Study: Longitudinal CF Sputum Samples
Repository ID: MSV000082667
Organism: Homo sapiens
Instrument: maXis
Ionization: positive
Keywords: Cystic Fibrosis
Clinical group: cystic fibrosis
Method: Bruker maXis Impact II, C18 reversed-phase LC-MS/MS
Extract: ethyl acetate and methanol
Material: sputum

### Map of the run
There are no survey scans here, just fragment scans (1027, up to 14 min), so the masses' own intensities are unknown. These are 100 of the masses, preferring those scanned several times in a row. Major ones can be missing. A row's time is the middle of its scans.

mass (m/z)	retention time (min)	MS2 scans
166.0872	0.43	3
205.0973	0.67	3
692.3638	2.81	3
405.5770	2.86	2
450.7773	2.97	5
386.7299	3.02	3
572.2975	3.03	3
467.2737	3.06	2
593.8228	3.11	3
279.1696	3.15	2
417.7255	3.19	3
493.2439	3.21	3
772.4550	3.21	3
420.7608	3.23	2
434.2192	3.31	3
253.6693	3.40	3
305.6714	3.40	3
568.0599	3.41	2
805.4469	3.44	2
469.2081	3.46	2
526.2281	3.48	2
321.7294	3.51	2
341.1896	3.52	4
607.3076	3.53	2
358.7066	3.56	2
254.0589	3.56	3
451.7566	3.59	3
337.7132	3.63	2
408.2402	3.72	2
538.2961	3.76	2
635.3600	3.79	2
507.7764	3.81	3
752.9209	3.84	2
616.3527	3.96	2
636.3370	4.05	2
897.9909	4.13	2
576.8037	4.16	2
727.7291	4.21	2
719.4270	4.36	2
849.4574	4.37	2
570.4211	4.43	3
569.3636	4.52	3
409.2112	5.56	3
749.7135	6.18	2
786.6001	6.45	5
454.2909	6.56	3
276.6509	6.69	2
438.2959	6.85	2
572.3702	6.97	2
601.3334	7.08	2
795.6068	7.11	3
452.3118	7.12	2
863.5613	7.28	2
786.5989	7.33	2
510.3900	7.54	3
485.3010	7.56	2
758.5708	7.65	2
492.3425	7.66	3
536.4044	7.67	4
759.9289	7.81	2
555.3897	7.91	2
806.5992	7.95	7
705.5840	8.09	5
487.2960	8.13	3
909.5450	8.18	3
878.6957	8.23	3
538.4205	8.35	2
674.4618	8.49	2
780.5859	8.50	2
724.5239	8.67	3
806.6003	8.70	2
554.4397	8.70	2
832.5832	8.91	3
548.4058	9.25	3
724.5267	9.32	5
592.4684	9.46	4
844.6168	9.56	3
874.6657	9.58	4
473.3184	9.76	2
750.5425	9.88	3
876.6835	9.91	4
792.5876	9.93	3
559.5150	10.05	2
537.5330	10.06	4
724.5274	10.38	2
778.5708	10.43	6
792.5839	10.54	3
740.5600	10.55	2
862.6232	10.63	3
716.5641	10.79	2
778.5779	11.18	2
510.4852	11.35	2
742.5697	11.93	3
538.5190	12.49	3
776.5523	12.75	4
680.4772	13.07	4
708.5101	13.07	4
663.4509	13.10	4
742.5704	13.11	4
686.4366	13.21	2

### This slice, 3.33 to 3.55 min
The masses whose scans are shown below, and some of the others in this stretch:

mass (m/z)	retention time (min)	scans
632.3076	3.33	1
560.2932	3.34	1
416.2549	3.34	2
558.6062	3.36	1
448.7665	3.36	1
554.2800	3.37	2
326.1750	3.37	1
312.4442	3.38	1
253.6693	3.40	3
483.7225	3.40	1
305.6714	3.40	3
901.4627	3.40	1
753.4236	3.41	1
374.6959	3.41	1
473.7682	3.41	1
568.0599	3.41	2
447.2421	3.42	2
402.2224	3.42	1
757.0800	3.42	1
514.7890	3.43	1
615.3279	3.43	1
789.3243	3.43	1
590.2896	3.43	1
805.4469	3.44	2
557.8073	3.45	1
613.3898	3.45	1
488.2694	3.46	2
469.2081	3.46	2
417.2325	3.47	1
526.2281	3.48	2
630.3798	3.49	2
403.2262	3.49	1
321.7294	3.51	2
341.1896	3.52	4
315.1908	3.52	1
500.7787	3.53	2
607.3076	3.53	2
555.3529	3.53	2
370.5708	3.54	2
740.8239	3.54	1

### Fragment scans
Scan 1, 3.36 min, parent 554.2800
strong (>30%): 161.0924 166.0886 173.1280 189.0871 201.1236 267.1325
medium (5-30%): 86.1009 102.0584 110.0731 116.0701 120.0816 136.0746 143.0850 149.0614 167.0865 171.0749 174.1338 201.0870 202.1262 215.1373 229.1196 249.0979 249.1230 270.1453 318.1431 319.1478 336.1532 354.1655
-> Ion C25H40N5O9+, likely [M+H]+ of C25H39N5O9; structure open. Confidence 0.84.
Chance of each structure for C25H39N5O9 [M+H]+: CC(C)CC(NC(=O)C(N)CO)C(=O)NC(CO)C(=O)NC(C(=O)NC(Cc1ccccc1)C(=O)O)C(C)O (in silico): 0.07; CCC(C)C(NC(=O)C(N)CO)C(=O)NC(CO)C(=O)NC(C(=O)NC(Cc1ccccc1)C(=O)O)C(C)O (in silico): 0.04; not listed: 0.89
Peak formulas, by exact mass: 354.1655 = C16H24N3O6+; 336.1532 = C16H22N3O5+; 318.1431 = C16H20N3O4+; 270.1453 = C12H20N3O4+; 267.1325 = C13H19N2O4+; 249.1230 = C13H17N2O3+; 201.1236 = C9H17N2O3+; 201.0870 = C8H13N2O4+; 189.0871 = C7H13N2O4+; 173.1280 = C8H17N2O2+; 161.0924 = C6H13N2O3+; 143.0850 = C11H11+; 116.0701 = C5H10NO2+

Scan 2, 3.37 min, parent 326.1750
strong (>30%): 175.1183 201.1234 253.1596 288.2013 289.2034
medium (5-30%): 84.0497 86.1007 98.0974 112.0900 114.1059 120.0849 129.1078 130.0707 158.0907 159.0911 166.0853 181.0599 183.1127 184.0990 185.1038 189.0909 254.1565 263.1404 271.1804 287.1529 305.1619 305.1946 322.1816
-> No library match. No formula scored well. Fragments with one fitting formula: 159.0911 C10H11N2+.

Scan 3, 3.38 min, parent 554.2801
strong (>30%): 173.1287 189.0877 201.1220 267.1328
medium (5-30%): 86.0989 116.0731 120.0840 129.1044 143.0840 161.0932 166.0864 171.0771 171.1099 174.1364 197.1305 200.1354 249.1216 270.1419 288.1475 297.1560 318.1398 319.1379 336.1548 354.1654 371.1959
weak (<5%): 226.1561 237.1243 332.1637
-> Ion C25H40N5O9+, likely [M+H]+ of C25H39N5O9; structure open. Confidence 0.82.
Chance of each structure for C25H39N5O9 [M+H]+: CC(C)CC(NC(=O)C(N)CO)C(=O)NC(CO)C(=O)NC(C(=O)NC(Cc1ccccc1)C(=O)O)C(C)O (in silico): 0.07; CCC(C)C(NC(=O)C(N)CO)C(=O)NC(CO)C(=O)NC(C(=O)NC(Cc1ccccc1)C(=O)O)C(C)O (in silico): 0.04; not listed: 0.89
Peak formulas, by exact mass: 371.1959 = C21H27N2O4+ (C4H13N3O5 lost); 354.1654 = C16H24N3O6+; 336.1548 = C16H22N3O5+; 332.1637 = C22H22NO2+; 318.1398 = C11H20N5O6+; 297.1560 = C13H21N4O4+; 288.1475 = C19H18N3+; 267.1328 = C13H19N2O4+; 237.1243 = C12H17N2O3+; 189.0877 = C7H13N2O4+; 173.1287 = C8H17N2O2+; 171.0771 = C7H11N2O3+; 166.0864 = C9H12NO2+

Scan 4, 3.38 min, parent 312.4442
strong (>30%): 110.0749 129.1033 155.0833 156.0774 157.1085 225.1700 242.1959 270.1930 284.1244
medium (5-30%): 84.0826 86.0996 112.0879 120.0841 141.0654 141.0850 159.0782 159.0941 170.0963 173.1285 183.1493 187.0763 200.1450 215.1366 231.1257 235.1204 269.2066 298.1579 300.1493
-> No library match. No formula scored well.

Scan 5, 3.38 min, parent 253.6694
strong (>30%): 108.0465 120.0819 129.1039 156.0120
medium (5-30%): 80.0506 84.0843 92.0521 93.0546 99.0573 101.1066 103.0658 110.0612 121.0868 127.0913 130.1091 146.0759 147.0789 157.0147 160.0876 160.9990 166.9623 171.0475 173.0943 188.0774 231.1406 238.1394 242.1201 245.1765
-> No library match. No formula scored well.

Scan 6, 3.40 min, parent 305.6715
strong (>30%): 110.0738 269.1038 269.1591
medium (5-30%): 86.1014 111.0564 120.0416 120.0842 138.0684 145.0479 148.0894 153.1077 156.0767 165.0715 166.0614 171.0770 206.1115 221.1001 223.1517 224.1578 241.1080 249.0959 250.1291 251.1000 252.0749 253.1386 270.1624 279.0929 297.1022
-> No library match. No formula scored well.

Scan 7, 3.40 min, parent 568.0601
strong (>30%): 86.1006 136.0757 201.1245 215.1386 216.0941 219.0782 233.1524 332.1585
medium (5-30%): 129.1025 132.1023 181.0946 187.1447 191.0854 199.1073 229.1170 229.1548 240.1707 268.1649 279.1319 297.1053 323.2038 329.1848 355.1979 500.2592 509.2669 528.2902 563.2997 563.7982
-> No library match. No formula scored well. Fragments with one fitting formula: 136.0757 C8H10NO+, 132.1023 C6H14NO2+, 129.1025 C6H13N2O+.

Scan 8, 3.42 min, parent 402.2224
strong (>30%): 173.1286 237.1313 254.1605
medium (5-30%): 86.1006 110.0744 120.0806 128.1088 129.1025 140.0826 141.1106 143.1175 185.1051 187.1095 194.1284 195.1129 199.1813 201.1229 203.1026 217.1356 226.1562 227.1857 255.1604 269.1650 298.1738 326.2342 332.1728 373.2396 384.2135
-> Ion formula probably C18H32N3O7+. Confidence 0.83.
Peak formulas, by exact mass: 384.2135 = C18H30N3O6+ (H2O lost); 269.1650 = C17H21N2O+; 254.1605 = C10H24NO6+ (C8H8N2O lost); 203.1026 = C8H15N2O4+ (C10H17NO3 lost); 201.1229 = C9H17N2O3+; 199.1813 = C11H23N2O+; 195.1129 = C10H15N2O2+; 194.1284 = C10H16N3O+; 173.1286 = C8H17N2O2+; 143.1175 = C7H15N2O+; 140.0826 = C6H10N3O+; 129.1025 = C6H13N2O+; 120.0806 = C8H10N+

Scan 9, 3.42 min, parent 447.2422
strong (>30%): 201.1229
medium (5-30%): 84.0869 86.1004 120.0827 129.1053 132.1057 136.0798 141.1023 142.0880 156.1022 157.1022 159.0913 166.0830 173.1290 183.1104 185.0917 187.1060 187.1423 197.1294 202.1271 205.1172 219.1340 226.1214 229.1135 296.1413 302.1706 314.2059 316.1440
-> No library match. No formula scored well. Fragments with one fitting formula: 159.0913 C10H11N2+, 156.1022 C8H14NO2+, 141.1023 C7H13N2O+.

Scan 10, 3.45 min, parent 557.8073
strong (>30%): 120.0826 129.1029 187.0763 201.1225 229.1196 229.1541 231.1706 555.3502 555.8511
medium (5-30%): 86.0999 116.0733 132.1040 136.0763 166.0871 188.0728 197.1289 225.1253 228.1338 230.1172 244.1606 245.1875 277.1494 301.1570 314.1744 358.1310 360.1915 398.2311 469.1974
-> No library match. No formula scored well. Fragments with one fitting formula: 136.0763 C8H10NO+, 129.1029 C6H13N2O+.

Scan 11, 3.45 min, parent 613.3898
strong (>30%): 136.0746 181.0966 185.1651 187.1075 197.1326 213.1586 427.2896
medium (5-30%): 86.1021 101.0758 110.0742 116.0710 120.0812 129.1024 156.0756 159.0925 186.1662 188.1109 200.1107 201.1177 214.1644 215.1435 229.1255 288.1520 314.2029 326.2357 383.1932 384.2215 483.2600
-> Ion C29H53N6O8+, likely [M+H]+ of C29H52N6O8; structure open. Confidence 0.82. Likely class: Polypeptides. This scan alone may not settle the call.
Peak formulas, by exact mass: 427.2896 = C21H39N4O5+ (C8H14N2O3 lost); 383.1932 = C17H27N4O6+; 326.2357 = C21H30N2O+•; 314.2029 = C10H28N5O6+; 288.1520 = C7H22N5O7+; 215.1435 = C15H19O+; 213.1586 = C11H21N2O2+; 197.1326 = C15H17+; 187.1075 = C8H15N2O3+; 185.1651 = C10H21N2O+; 181.0966 = C9H13N2O2+; 136.0746 = C8H10NO+; 129.1024 = C6H13N2O+; 120.0812 = C8H10N+; 116.0710 = C5H10NO2+

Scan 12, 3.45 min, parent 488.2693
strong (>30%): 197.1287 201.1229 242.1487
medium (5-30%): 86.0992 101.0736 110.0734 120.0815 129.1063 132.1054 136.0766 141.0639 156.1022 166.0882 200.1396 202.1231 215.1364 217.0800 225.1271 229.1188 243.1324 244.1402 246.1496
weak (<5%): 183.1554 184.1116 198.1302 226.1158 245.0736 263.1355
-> Ion C21H38N5O8+, likely [M+H]+ of C21H37N5O8; structure open. Confidence 0.90.
Peak formulas, by exact mass: 263.1355 = C9H19N4O5+; 246.1496 = C15H20NO2+; 245.0736 = C4H13N4O8+; 244.1402 = C9H18N5O3+; 242.1487 = C11H20N3O3+; 229.1188 = C10H17N2O4+; 225.1271 = C16H17O+; 202.1231 = C13H16NO+; 201.1229 = C9H17N2O3+; 200.1396 = C9H18N3O2+; 197.1287 = C10H17N2O2+; 184.1116 = C13H14N+; 156.1022 = C8H14NO2+; 120.0815 = C8H10N+

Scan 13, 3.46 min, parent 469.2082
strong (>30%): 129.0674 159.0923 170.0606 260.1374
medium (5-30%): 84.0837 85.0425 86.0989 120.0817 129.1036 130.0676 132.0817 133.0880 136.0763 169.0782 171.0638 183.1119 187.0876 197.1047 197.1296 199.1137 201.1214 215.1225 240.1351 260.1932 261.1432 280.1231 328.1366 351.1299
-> Ion C24H29N4O6+, likely [M+H]+ of C24H28N4O6; structure open. This scan alone may not settle the call. Confidence 0.75.
Chance of each structure for C24H28N4O6 [M+H]+: CC(O)C(N)C(=O)NC(Cc1c[nH]c2ccccc12)C(=O)NC(Cc1ccc(O)cc1)C(=O)O: 0.14; CC(O)C(NC(=O)C(N)Cc1c[nH]c2ccccc12)C(=O)NC(Cc1ccc(O)cc1)C(=O)O: 0.11; CC(O)C(NC(=O)C(Cc1ccc(O)cc1)NC(=O)C(N)Cc1c[nH]c2ccccc12)C(=O)O: 0.03; not listed: 0.72
Peak formulas, by exact mass: 351.1299 = C15H19N4O6+ (C9H10 lost); 197.1047 = C10H15NO3+•; 183.1119 = C9H15N2O2+; 170.0606 = C11H8NO+; 159.0923 = C10H11N2+; 136.0763 = C8H10NO+

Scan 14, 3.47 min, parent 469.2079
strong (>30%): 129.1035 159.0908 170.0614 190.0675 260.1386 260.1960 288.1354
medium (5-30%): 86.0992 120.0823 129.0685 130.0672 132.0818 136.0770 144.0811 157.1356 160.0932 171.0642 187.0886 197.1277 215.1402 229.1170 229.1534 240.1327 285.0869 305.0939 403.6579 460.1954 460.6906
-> Ion C24H29N4O6+, likely [M+H]+ of C24H28N4O6; structure open.

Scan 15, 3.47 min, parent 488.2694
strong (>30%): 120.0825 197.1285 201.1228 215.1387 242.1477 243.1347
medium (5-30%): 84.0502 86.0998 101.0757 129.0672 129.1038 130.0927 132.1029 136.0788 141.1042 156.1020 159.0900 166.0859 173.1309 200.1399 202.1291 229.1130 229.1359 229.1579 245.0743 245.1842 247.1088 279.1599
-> Ion C21H38N5O8+, likely [M+H]+ of C21H37N5O8; structure open. This scan alone may not settle the call. Confidence 0.84.
Peak formulas, by exact mass: 279.1599 = C16H23O4+; 247.1088 = C13H15N2O3+; 243.1347 = C11H19N2O4+; 229.1579 = C16H21O+; 229.1130 = C5H17N4O6+; 215.1387 = C10H19N2O3+; 201.1228 = C9H17N2O3+; 200.1399 = C9H18N3O2+; 197.1285 = C10H17N2O2+; 166.0859 = C9H12NO2+; 156.1020 = C8H14NO2+

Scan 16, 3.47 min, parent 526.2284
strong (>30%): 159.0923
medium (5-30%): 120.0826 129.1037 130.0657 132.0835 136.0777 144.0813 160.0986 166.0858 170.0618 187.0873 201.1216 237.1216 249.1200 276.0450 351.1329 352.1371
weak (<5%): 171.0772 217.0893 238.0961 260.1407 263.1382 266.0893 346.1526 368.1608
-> Appears at about the same time as scan 12, and together they fit one molecule, C21H37N5O8, as [M+H]+ there and [M+K]+ here. From this scan alone: Ion C26H32N5O7+, likely [M+H]+ of C26H31N5O7; structure open. Confidence 0.90. Likely class: Polypeptides.
Chance of each structure for C26H31N5O7 [M+H]+: CC(O)C(NC(=O)CN)C(=O)NC(Cc1c[nH]c2ccccc12)C(=O)NC(Cc1ccc(O)cc1)C(=O)O (in silico): 0.19; not listed: 0.81
Peak formulas, by exact mass: 368.1608 = C20H22N3O4+ (C6H10N2O3 lost); 351.1329 = C20H19N2O4+ (C6H13N3O3 lost); 263.1382 = C14H19N2O3+; 249.1200 = C8H17N4O5+; 238.0961 = C14H12N3O+; 187.0873 = C11H11N2O+; 171.0772 = C7H11N2O3+; 166.0858 = C9H12NO2+; 159.0923 = C10H11N2+; 144.0813 = C10H10N+; 130.0657 = C9H8N+

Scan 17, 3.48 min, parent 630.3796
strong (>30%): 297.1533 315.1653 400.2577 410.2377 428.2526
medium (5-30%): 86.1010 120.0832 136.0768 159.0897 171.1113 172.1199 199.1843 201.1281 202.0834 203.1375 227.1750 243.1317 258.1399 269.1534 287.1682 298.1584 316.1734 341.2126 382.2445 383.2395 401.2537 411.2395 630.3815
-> Ion C28H52N7O9+, likely [M+H]+ of C28H51N7O9; structure open. Confidence 0.93.
Peak formulas, by exact mass: 630.3815 = C28H52N7O9+ (precursor); 401.2537 = C21H37O7+; 400.2577 = C20H36N2O6+•; 297.1533 = C12H25O8+; 287.1682 = C7H23N6O6+; 269.1534 = C18H21O2+; 258.1399 = C6H20N5O6+; 227.1750 = C12H23N2O2+; 202.0834 = C8H8N7+; 201.1281 = C14H17O+; 172.1199 = C6H14N5O+

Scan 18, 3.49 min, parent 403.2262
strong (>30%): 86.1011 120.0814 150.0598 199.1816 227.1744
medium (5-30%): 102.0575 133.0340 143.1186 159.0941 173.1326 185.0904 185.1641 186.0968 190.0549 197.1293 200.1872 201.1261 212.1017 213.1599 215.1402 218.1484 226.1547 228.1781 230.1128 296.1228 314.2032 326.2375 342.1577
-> Ion formula probably C18H32N3O7+. The selected precursor is its M+1 isotope peak.

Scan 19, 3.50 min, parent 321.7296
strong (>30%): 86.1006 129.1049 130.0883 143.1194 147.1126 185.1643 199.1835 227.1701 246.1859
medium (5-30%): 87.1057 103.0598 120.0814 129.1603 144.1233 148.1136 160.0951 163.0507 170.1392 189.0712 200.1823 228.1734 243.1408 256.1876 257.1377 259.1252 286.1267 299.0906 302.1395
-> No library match. No formula scored well. Fragments with one fitting formula: 120.0814 C8H10N+.

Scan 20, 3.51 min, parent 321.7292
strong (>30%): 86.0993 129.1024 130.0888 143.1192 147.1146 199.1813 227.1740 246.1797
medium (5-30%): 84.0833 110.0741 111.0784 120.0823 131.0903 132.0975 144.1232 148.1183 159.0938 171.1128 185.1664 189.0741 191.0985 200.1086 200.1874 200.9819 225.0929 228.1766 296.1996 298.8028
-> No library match. No formula scored well.

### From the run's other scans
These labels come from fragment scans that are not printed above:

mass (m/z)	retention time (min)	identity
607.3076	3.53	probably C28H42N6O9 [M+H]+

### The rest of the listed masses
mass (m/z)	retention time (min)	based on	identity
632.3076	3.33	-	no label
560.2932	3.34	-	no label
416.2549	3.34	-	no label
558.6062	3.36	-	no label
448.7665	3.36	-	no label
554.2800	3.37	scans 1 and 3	probably C25H39N5O9 [M+H]+
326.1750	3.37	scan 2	no label
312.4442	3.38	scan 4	no label
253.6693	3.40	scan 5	no label
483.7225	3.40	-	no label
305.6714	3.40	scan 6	no label
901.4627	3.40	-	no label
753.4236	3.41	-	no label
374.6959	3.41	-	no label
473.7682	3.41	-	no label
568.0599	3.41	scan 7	no label
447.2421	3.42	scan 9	no label
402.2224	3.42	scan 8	tentatively C18H32N3O7+
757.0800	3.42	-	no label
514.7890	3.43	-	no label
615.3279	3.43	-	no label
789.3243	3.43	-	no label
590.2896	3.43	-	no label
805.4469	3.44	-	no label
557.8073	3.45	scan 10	no label
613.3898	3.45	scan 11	probably C29H52N6O8 [M+H]+
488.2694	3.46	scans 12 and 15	probably C21H37N5O8 [M+H]+
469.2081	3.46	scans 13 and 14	probably C24H28N4O6 [M+H]+
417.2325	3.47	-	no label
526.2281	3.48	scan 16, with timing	probably C26H31N5O7 [M+H]+, though it may just be [M+K]+ of the molecule that gives 488.2694 (C21H37N5O8)
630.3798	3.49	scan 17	probably C28H51N7O9 [M+H]+
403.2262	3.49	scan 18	perhaps an isotope peak of C18H32N3O7+
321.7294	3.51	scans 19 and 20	no label
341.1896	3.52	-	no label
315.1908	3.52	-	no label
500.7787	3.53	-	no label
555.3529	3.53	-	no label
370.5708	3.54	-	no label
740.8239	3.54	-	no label